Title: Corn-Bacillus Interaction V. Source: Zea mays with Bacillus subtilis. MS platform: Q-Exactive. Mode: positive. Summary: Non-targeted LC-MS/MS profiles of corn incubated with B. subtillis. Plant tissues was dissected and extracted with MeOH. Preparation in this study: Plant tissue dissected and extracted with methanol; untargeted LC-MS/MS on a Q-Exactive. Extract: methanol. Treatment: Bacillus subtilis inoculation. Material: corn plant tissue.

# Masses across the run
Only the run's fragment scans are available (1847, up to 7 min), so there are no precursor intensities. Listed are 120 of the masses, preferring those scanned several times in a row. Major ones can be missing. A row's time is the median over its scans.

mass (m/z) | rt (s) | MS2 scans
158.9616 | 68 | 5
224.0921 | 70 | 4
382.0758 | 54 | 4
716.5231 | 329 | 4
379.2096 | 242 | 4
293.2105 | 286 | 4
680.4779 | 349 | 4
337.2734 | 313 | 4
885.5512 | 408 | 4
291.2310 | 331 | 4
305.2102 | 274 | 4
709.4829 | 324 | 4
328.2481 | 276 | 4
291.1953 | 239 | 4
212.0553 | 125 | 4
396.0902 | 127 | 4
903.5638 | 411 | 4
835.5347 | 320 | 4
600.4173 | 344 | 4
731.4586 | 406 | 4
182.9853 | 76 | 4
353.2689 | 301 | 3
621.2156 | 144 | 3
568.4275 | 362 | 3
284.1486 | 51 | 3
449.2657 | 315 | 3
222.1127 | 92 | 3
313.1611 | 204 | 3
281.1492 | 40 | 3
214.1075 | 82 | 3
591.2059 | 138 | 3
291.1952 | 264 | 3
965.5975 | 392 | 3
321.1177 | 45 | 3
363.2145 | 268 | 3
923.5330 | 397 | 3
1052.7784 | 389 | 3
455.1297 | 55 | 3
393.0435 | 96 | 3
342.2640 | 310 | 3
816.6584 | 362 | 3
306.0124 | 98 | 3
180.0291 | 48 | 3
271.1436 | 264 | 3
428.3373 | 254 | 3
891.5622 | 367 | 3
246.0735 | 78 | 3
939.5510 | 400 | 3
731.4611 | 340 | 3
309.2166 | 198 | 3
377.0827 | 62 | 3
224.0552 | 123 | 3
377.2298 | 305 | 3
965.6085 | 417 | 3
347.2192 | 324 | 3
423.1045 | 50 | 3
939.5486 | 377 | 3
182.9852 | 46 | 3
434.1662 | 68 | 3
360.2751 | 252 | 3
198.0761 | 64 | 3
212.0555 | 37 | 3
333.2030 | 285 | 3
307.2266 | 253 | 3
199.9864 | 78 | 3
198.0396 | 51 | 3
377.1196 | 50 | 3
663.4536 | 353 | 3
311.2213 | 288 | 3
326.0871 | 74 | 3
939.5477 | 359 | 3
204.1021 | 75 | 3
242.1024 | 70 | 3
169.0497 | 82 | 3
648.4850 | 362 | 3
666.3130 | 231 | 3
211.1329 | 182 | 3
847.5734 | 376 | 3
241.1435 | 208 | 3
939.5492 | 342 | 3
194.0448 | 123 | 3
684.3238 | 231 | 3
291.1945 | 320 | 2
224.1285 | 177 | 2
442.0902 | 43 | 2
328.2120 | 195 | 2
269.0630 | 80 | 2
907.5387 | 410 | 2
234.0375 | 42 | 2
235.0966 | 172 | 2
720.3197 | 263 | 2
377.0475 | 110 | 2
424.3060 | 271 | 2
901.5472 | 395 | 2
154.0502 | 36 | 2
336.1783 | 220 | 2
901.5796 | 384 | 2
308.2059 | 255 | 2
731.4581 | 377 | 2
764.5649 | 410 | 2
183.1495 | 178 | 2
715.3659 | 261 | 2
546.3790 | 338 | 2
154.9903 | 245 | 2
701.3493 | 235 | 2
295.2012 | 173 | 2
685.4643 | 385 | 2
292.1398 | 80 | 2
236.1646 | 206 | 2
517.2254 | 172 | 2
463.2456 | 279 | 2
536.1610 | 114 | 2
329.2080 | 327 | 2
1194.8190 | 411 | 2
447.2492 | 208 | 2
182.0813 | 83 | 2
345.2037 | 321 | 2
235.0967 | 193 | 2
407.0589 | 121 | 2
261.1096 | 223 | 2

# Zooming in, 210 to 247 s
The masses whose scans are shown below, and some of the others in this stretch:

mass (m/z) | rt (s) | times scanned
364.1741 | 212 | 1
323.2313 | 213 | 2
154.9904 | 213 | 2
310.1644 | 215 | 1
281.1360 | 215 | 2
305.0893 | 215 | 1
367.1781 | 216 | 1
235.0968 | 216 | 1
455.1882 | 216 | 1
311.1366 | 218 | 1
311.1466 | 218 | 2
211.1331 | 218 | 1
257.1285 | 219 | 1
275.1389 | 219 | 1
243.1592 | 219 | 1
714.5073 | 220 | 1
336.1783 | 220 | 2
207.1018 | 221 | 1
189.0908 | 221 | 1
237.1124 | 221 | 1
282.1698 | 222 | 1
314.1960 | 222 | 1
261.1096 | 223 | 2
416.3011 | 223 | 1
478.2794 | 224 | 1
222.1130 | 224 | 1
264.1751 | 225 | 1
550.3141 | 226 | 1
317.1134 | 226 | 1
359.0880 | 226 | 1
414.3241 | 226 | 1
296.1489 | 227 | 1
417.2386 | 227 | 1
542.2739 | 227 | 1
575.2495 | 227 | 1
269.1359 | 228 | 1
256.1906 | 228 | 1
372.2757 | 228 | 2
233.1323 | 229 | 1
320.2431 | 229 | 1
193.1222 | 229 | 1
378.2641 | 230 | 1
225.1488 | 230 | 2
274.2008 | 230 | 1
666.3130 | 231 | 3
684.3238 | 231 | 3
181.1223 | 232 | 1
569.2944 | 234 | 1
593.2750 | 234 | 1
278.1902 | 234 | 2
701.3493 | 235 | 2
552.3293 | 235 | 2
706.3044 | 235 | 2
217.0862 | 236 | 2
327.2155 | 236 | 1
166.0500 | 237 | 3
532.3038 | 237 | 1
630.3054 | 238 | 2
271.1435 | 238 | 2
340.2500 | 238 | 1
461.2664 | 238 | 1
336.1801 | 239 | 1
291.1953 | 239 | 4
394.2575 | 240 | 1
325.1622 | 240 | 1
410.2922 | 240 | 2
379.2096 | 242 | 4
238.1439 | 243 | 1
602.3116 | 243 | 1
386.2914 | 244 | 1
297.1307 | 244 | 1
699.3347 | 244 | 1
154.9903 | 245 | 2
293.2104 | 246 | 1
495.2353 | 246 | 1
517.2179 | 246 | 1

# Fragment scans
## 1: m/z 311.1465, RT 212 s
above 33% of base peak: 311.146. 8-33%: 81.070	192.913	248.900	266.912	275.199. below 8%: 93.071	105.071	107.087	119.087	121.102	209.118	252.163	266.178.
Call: Best ion formula, uncertain: C14H24NaO6+. This ion alone may not settle the call.

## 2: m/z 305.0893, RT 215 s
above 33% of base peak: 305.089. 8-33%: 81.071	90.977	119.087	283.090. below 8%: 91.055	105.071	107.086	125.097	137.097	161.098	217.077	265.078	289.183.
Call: Best ion formula, uncertain: C16H14N2NaO3+. A better scan would help confirm this.

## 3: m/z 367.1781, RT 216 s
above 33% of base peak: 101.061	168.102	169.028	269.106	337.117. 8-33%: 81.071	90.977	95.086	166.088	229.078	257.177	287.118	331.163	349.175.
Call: Small ions: 95.086 C7H11+.

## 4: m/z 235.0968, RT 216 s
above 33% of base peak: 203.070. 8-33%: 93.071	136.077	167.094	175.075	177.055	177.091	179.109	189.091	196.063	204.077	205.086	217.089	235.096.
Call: Likely formula C13H14O4 ([M+H]+, ion C13H15O4+).
Peak assignments: 93.071 C7H9+ (C6H6O4 lost) | 175.075 C11H11O2+ (C2H4O2 lost) | 177.055 C10H9O3+ (C3H6O lost) | 177.091 C11H13O2+ (C2H2O2 lost) | 189.091 C12H13O2+ (CH2O2 lost) | 203.070 C12H11O3+ (CH4O lost) | 204.077 C12H12O3+• | 205.086 C12H13O3+ (CH2O lost) | 235.096 C13H15O4+ (precursor)

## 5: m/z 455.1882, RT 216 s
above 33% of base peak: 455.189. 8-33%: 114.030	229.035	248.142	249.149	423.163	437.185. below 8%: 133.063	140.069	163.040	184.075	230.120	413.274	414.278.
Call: Losses from the precursor: CH4O to 423.163.

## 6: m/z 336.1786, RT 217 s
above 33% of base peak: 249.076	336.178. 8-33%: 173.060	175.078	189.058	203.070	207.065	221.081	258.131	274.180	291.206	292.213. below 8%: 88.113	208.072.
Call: Losses from the precursor: C6H6 to 258.131. Small ions: 88.113 C5H14N+.

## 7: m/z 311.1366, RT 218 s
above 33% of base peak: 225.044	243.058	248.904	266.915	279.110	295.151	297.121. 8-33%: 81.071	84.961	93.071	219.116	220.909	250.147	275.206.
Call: Best ion formula, uncertain: C16H20N2NaO3+. This ion alone may not settle the call. Much of the strong signal is not assigned to this ion.

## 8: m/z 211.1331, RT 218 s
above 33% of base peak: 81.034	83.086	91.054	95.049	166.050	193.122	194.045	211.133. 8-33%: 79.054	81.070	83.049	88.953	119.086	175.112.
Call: Tentatively 2-furan-octanoic acid, O=C(O)CCCCCCCc1ccco1 (C12H18O3, [M+H]+).
Peak assignments: 79.054 C6H7+ (C6H12O3 lost) | 81.034 C5H5O+ (C7H14O2 lost) | 81.070 C6H9+ (C6H10O3 lost) | 83.049 C5H7O+ (C7H12O2 lost) | 83.086 C6H11+ (C6H8O3 lost) | 91.054 C7H7+ (C5H12O3 lost) | 95.049 C6H7O+ (C6H12O2 lost) | 119.086 C9H11+ (C3H8O3 lost) | 175.112 C12H15O+ (2 H2O lost) | 193.122 C12H17O2+ (H2O lost) | 211.133 C12H19O3+ (precursor)
Possible structures for C12H18O3 [M+H]+ (probability): 2-furan-octanoic acid, O=C(O)CCCCCCCc1ccco1, p=52% | other, p=48%

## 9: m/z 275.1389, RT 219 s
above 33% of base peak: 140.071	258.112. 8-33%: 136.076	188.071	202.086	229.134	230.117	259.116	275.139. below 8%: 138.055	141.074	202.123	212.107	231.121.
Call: Composition C15H19N2O3+; not identified further.
Peak assignments: 136.076 C8H10NO+ (C7H9NO2 lost) | 138.055 C7H8NO2+ (C8H11NO lost) | 140.071 C7H10NO2+ (C8H9NO lost) | 188.071 C11H10NO2+ (C4H9NO lost) | 202.086 C12H12NO2+ (C3H7NO lost) | 202.123 C13H16NO+ (C2H3NO2 lost) | 212.107 C14H14NO+ (CH5NO2 lost) | 229.134 C14H17N2O+ (CH2O2 lost) | 230.117 C14H16NO2+ (CH3NO lost) | 258.112 C15H16NO3+ (NH3 lost) | 275.139 C15H19N2O3+ (precursor)

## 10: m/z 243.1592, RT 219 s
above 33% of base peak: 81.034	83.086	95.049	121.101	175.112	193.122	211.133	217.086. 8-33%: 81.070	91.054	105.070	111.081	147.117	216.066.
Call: Likely formula C13H22O4 ([M+H]+, ion C13H23O4+).
Peak assignments: 81.034 C5H5O+ (C8H18O3 lost) | 81.070 C6H9+ (C7H14O4 lost) | 83.086 C6H11+ (C7H12O4 lost) | 91.054 C7H7+ | 95.049 C6H7O+ (C7H16O3 lost) | 105.070 C8H9+ | 111.081 C7H11O+ (C6H12O3 lost) | 121.101 C9H13+ (C4H10O4 lost) | 147.117 C11H15+ | 175.112 C12H15O+ | 193.122 C12H17O2+ | 211.133 C12H19O3+ (CH4O lost)

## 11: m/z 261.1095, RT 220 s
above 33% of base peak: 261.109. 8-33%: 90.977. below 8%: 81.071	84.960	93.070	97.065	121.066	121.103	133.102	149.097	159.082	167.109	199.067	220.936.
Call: Best ion formula, uncertain: C13H18NaO4+. This ion alone may not settle the call.

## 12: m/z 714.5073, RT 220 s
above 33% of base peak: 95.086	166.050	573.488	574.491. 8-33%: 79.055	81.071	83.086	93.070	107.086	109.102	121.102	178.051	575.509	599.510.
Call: [M+H]+ of PE 34:3, C39H72NO8P (rule-based lipid annotation).
Peak assignments: 79.055 C6H7+ | 81.071 C6H9+ | 83.086 C6H11+ | 93.070 C7H9+ | 95.086 C7H11+ | 107.086 C8H11+ | 109.102 C8H13+ | 121.102 C9H13+ | 166.050 C8H8NO3+ | 178.051 C9H8NO3+ | 573.488 C37H65O4+ (C2H8NO4P lost)

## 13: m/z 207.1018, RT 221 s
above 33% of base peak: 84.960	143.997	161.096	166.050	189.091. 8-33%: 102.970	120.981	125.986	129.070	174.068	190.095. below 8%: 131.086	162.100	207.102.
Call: Best ion formula, uncertain: C12H15O3+. Much of the strong signal is not assigned to this ion.

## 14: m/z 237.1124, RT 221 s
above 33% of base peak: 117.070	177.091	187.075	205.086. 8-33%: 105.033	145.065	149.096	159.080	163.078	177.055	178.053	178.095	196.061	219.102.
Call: Composition C13H17O4+; not identified further.
Peak assignments: 105.033 C7H5O+ (C6H12O3 lost) | 117.070 C9H9+ (C4H8O4 lost) | 145.065 C10H9O+ (C3H8O3 lost) | 149.096 C10H13O+ (C3H4O3 lost) | 159.080 C11H11O+ (C2H6O3 lost) | 177.055 C10H9O3+ (C3H8O lost) | 177.091 C11H13O2+ (C2H4O2 lost) | 187.075 C12H11O2+ | 205.086 C12H13O3+ (CH4O lost) | 219.102 C13H15O3+ (H2O lost)

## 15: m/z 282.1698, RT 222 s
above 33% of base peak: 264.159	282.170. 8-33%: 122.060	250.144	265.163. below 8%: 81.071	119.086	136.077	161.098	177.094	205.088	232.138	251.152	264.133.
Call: Composition C15H24NO4+; not identified further.
Peak assignments: 122.060 C7H8NO+ (C8H16O3 lost) | 250.144 C14H20NO3+ (CH4O lost) | 264.159 C15H22NO3+ (H2O lost) | 282.170 C15H24NO4+ (precursor)

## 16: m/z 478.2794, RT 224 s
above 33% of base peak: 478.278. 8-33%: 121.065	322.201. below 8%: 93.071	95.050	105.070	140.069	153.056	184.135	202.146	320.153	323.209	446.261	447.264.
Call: Best ion formula, uncertain: C26H40NO7+.
Peak assignments: 93.071 C7H9+ | 95.050 C6H7O+ | 105.070 C8H9+ | 121.065 C8H9O+ | 322.201 C18H28NO4+ (C8H12O3 lost) | 323.209 C18H29NO4+• | 478.278 C26H40NO7+ (precursor)

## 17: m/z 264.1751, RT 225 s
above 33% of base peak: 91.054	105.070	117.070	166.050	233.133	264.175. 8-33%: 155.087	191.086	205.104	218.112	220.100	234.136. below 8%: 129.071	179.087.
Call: Composition C19H22N+; not identified further.
Peak assignments: 91.054 C7H7+ (C12H15N lost) | 105.070 C8H9+ (C11H13N lost) | 117.070 C9H9+ (C10H13N lost) | 129.071 C10H9+ (C9H13N lost) | 191.086 C15H11+ (C4H11N lost) | 233.133 C18H17+ (CH5N lost) | 264.175 C19H22N+ (precursor)

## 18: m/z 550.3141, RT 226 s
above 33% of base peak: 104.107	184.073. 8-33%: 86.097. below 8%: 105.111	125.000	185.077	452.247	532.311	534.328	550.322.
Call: Composition C26H49NO9P+; not identified further. Class: Glycerophospholipids.
Peak assignments: 86.097 C5H12N+ | 104.107 C5H14NO+ | 125.000 C2H6O4P+ | 184.073 C5H15NO4P+

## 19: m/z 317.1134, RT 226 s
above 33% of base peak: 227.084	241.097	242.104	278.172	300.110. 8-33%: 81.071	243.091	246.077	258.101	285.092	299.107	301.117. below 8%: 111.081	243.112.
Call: Best ion formula, uncertain: C16H17N2O5+.
Peak assignments: 81.071 C6H9+ | 111.081 C7H11O+ | 241.097 C14H13N2O2+ (C2H4O3 lost) | 242.104 C14H14N2O2+• | 243.112 C14H15N2O2+ (C2H2O3 lost) | 246.077 C13H12NO4+ (C3H5NO lost) | 258.101 C14H14N2O3+• | 300.110 C16H16N2O4+•
Possible structures for C16H16N2O5 [M+H]+ (probability): COC(=O)c1c(C)nc(C)c(C(=O)OC)c1-c1ccc[n+]([O-])c1, p=35% | Streptoarylpyrazole A, COC(=O)C=Cc1ccc(-n2cc[n+]([O-])c(C)c2=O)c(OC)c1, p=13% | other, p=52%

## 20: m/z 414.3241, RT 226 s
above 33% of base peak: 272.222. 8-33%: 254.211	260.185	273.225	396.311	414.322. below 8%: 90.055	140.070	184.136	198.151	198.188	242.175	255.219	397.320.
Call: Best ion formula, uncertain: C23H44NO5+. A better scan would help confirm this.
Peak assignments: 90.055 C3H8NO2+ | 140.070 C7H10NO2+ | 242.175 C13H24NO3+ (C10H20O2 lost) | 254.211 C15H28NO2+ (C8H16O3 lost) | 260.185 C13H26NO4+ (C10H18O lost) | 272.222 C15H30NO3+ (C8H14O2 lost) | 396.311 C23H42NO4+ (H2O lost) | 414.322 C23H44NO5+ (precursor)

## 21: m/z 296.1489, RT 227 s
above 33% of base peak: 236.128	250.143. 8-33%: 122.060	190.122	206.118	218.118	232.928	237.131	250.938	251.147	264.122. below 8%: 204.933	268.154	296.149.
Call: Likely formula C15H21NO5 ([M+H]+, ion C15H22NO5+).
Peak assignments: 122.060 C7H8NO+ (C8H14O4 lost) | 190.122 C12H16NO+ (C3H6O4 lost) | 206.118 C12H16NO2+ (C3H6O3 lost) | 218.118 C13H16NO2+ (C2H6O3 lost) | 236.128 C13H18NO3+ (C2H4O2 lost) | 250.143 C14H20NO3+ (CH2O2 lost) | 264.122 C14H18NO4+ (CH4O lost) | 268.154 C14H22NO4+ (CO lost) | 296.149 C15H22NO5+ (precursor)

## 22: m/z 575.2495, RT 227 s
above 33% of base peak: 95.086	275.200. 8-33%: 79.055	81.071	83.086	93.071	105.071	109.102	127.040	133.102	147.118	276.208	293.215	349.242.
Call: Small ions: 127.040 C6H7O3+, 95.086 C7H11+, 93.071 C7H9+, 83.086 C6H11+, 81.071 C6H9+, 79.055 C6H7+.

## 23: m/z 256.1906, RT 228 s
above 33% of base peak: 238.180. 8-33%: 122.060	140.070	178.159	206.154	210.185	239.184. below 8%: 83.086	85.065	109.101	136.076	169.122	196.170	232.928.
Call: Likely formula C14H25NO3 ([M+H]+, ion C14H26NO3+).
Peak assignments: 83.086 C6H11+ (C8H15NO3 lost) | 85.065 C5H9O+ (C9H17NO2 lost) | 122.060 C7H8NO+ | 136.076 C8H10NO+ | 140.070 C7H10NO2+ (C7H16O lost) | 169.122 C10H17O2+ (C4H9NO lost) | 178.159 C12H20N+ (C2H6O3 lost) | 196.170 C12H22NO+ (C2H4O2 lost) | 206.154 C13H20NO+ | 210.185 C13H24NO+ (CH2O2 lost) | 238.180 C14H24NO2+ (H2O lost)

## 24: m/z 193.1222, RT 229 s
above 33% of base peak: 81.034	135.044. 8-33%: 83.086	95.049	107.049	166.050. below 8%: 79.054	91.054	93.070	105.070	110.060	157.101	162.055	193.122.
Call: Composition C12H17O2+; not identified further. Possibly formed in the source.
Peak assignments: 79.054 C6H7+ (C6H10O2 lost) | 81.034 C5H5O+ (C7H12O lost) | 83.086 C6H11+ (C6H6O2 lost) | 91.054 C7H7+ (C5H10O2 lost) | 93.070 C7H9+ (C5H8O2 lost) | 95.049 C6H7O+ (C6H10O lost) | 105.070 C8H9+ (C4H8O2 lost) | 107.049 C7H7O+ (C5H10O lost) | 135.044 C8H7O2+ (C4H10 lost) | 157.101 C12H13+ (2 H2O lost) | 193.122 C12H17O2+ (precursor)

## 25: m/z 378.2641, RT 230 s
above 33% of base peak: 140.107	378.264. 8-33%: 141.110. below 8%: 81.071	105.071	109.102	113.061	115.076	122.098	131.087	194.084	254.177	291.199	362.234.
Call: Composition C22H36NO4+; not identified further.
Peak assignments: 140.107 C8H14NO+ | 362.234 C21H32NO4+ (CH4 lost) | 378.264 C22H36NO4+ (precursor)

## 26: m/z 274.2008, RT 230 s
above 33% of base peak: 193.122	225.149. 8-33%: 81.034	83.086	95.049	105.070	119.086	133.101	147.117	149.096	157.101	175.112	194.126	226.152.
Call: Likely formula C14H24O4 ([M+NH4]+, ion C14H28NO4+).
Peak assignments: 81.034 C5H5O+ | 83.086 C6H11+ (C8H17NO4 lost) | 95.049 C6H7O+ | 105.070 C8H9+ | 119.086 C9H11+ | 133.101 C10H13+ | 147.117 C11H15+ | 149.096 C10H13O+ | 157.101 C12H13+ | 175.112 C12H15O+ | 193.122 C12H17O2+ | 225.149 C13H21O3+
Possible structures for C14H24O4 [M+NH4]+ (probability): methyl 7-(2-methoxy-5-oxocyclopentyl)heptanoate, COC(=O)CCCCCCC1C(=O)CCC1OC, p=21% | dimethyl (E)-dodec-2-enedioate, COC(=O)C=CCCCCCCCCC(=O)OC, p=9% | other, p=70%

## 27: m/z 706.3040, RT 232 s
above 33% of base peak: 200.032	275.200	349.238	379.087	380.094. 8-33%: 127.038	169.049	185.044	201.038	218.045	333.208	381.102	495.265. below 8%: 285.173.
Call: No annotation.

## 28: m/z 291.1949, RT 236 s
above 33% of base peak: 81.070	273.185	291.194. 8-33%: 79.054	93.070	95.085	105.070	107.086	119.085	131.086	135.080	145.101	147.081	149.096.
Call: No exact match. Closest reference: FA 18:2;O3 ([M+H-2H2O]+ 293.2111), shifted by -2.0157 (-H2). That gives C18H27O3+. The formula is firmer than the structure.
Peak assignments: 79.054 C6H7+ | 81.070 C6H9+ | 93.070 C7H9+ (C11H18O3 lost) | 95.085 C7H11+ (C11H16O3 lost) | 105.070 C8H9+ (C10H18O3 lost) | 107.086 C8H11+ (C10H16O3 lost) | 119.085 C9H11+ (C9H16O3 lost) | 131.086 C10H11+ (C8H16O3 lost) | 135.080 C9H11O+ (C9H16O2 lost) | 145.101 C11H13+ (C7H14O3 lost) | 147.081 C10H11O+ (C8H16O2 lost) | 149.096 C10H13O+ (C8H14O2 lost) | 273.185 C18H25O2+ (H2O lost) | 291.194 C18H27O3+ (precursor)

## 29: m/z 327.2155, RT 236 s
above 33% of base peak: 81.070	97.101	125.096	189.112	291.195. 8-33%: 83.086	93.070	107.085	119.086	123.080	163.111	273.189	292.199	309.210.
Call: Likely formula C18H30O5 ([M+H]+, ion C18H31O5+).
Peak assignments: 81.070 C6H9+ | 83.086 C6H11+ | 93.070 C7H9+ | 97.101 C7H13+ | 107.085 C8H11+ | 119.086 C9H11+ | 123.080 C8H11O+ | 125.096 C8H13O+ | 163.111 C11H15O+ (C7H16O4 lost) | 189.112 C9H17O4+ (C9H14O lost) | 291.195 C18H27O3+ (2 H2O lost)

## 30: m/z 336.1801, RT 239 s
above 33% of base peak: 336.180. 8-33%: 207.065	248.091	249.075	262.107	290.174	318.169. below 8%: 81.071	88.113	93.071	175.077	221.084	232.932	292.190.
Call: Likely formula C18H25NO5 ([M+H]+, ion C18H26NO5+).
Peak assignments: 81.071 C6H9+ | 88.113 C5H14N+ | 207.065 C11H11O4+ (C7H15NO lost) | 221.084 C15H11NO+• | 248.091 C13H14NO4+ (C5H12O lost) | 249.075 C13H13O5+ (C5H13N lost) | 262.107 C14H16NO4+ (C4H10O lost) | 290.174 C17H24NO3+ (CH2O2 lost) | 292.190 C17H26NO3+ (CO2 lost) | 318.169 C18H24NO4+ (H2O lost) | 336.180 C18H26NO5+ (precursor)

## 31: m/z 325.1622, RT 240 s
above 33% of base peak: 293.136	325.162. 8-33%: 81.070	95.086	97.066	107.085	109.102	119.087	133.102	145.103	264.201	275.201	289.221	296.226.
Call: Losses from the precursor: CH4O to 293.136. Small ions: 133.102 C10H13+, 107.085 C8H11+, 97.066 C6H9O+, 95.086 C7H11+, 81.070 C6H9+.

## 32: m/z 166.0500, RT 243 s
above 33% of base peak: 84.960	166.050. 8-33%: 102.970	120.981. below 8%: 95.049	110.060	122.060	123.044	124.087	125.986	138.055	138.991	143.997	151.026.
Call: Likely calcium adduct ion: CaC2H12N3O3+.

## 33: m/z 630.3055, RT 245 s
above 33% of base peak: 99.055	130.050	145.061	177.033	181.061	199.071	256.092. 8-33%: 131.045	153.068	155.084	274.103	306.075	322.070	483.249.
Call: Best ion formula, uncertain: C29H48N3O10S+.
Peak assignments: 99.055 C4H7N2O+ | 130.050 C5H8NO3+ | 131.045 C4H7N2O3+ | 145.061 C5H9N2O3+ | 181.061 C8H9N2O3+ | 199.071 C8H11N2O4+ | 256.092 C10H14N3O5+ | 274.103 C10H16N3O6+ | 483.249 C27H35N2O6+

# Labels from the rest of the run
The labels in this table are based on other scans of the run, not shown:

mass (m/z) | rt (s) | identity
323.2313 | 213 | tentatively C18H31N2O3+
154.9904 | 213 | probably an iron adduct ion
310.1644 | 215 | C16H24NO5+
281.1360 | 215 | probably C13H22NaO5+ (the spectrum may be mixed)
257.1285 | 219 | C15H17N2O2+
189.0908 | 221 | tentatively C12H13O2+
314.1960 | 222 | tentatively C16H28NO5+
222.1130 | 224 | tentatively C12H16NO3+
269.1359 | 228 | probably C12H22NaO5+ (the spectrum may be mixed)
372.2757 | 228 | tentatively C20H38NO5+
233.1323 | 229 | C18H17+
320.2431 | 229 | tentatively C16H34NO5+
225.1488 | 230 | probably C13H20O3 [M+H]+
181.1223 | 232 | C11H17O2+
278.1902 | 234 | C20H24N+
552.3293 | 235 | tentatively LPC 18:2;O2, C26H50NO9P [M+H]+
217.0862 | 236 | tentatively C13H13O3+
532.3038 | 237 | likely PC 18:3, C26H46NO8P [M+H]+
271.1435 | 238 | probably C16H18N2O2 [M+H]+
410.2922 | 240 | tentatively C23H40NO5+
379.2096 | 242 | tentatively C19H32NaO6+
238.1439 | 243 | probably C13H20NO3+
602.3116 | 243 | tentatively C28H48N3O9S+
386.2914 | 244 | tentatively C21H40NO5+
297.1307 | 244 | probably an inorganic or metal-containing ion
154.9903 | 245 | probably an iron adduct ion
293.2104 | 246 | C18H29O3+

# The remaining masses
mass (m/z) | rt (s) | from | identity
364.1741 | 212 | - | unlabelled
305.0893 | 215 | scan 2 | tentatively C16H14N2NaO3+
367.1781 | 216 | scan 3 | unlabelled
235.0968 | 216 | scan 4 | probably C13H14O4 [M+H]+
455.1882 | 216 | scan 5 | unlabelled
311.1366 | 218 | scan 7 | tentatively C16H20N2NaO3+ (the spectrum may be mixed)
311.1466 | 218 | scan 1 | tentatively C14H24NaO6+
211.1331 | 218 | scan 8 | tentatively 2-furan-octanoic acid, C12H18O3 [M+H]+
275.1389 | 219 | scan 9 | C15H19N2O3+
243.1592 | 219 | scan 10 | probably C13H22O4 [M+H]+
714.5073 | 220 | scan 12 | PE 34:3, C39H72NO8P [M+H]+
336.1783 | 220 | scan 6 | unlabelled
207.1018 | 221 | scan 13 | tentatively C12H15O3+ (the spectrum may be mixed)
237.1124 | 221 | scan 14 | C13H17O4+
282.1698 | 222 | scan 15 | C15H24NO4+
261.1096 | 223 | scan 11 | tentatively C13H18NaO4+
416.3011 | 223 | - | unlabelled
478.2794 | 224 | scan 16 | tentatively C26H40NO7+
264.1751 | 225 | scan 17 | C19H22N+
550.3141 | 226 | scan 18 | C26H49NO9P+
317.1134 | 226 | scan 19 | tentatively C16H17N2O5+
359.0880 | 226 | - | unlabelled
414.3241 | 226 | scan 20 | tentatively C23H44NO5+
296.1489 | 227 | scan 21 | probably C15H21NO5 [M+H]+
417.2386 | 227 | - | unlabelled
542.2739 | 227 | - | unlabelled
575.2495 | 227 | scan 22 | unlabelled
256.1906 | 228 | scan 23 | probably C14H25NO3 [M+H]+
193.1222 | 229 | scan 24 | C12H17O2+
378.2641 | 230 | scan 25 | C22H36NO4+
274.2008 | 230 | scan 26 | probably C14H24O4 [M+NH4]+
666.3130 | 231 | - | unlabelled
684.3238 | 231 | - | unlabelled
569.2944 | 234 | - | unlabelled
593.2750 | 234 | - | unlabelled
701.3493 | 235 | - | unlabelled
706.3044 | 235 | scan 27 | unlabelled
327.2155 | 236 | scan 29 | probably C18H30O5 [M+H]+
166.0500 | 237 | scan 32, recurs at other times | probably a calcium adduct ion (perhaps background, or a peak's tail)
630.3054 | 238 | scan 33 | tentatively C29H48N3O10S+
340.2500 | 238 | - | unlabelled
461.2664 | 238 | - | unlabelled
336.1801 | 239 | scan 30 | probably C18H25NO5 [M+H]+
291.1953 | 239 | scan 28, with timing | probably [M+H-2H2O]+ of the molecule that gives 327.2155 (C18H30O5)
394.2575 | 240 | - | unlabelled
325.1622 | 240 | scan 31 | unlabelled
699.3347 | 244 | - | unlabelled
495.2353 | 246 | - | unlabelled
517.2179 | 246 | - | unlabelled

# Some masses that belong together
- At 236 s, 2 masses probably come from one molecule, C18H30O5: 327.2155 [M+H]+ and 291.1953 [M+H-2H2O]+.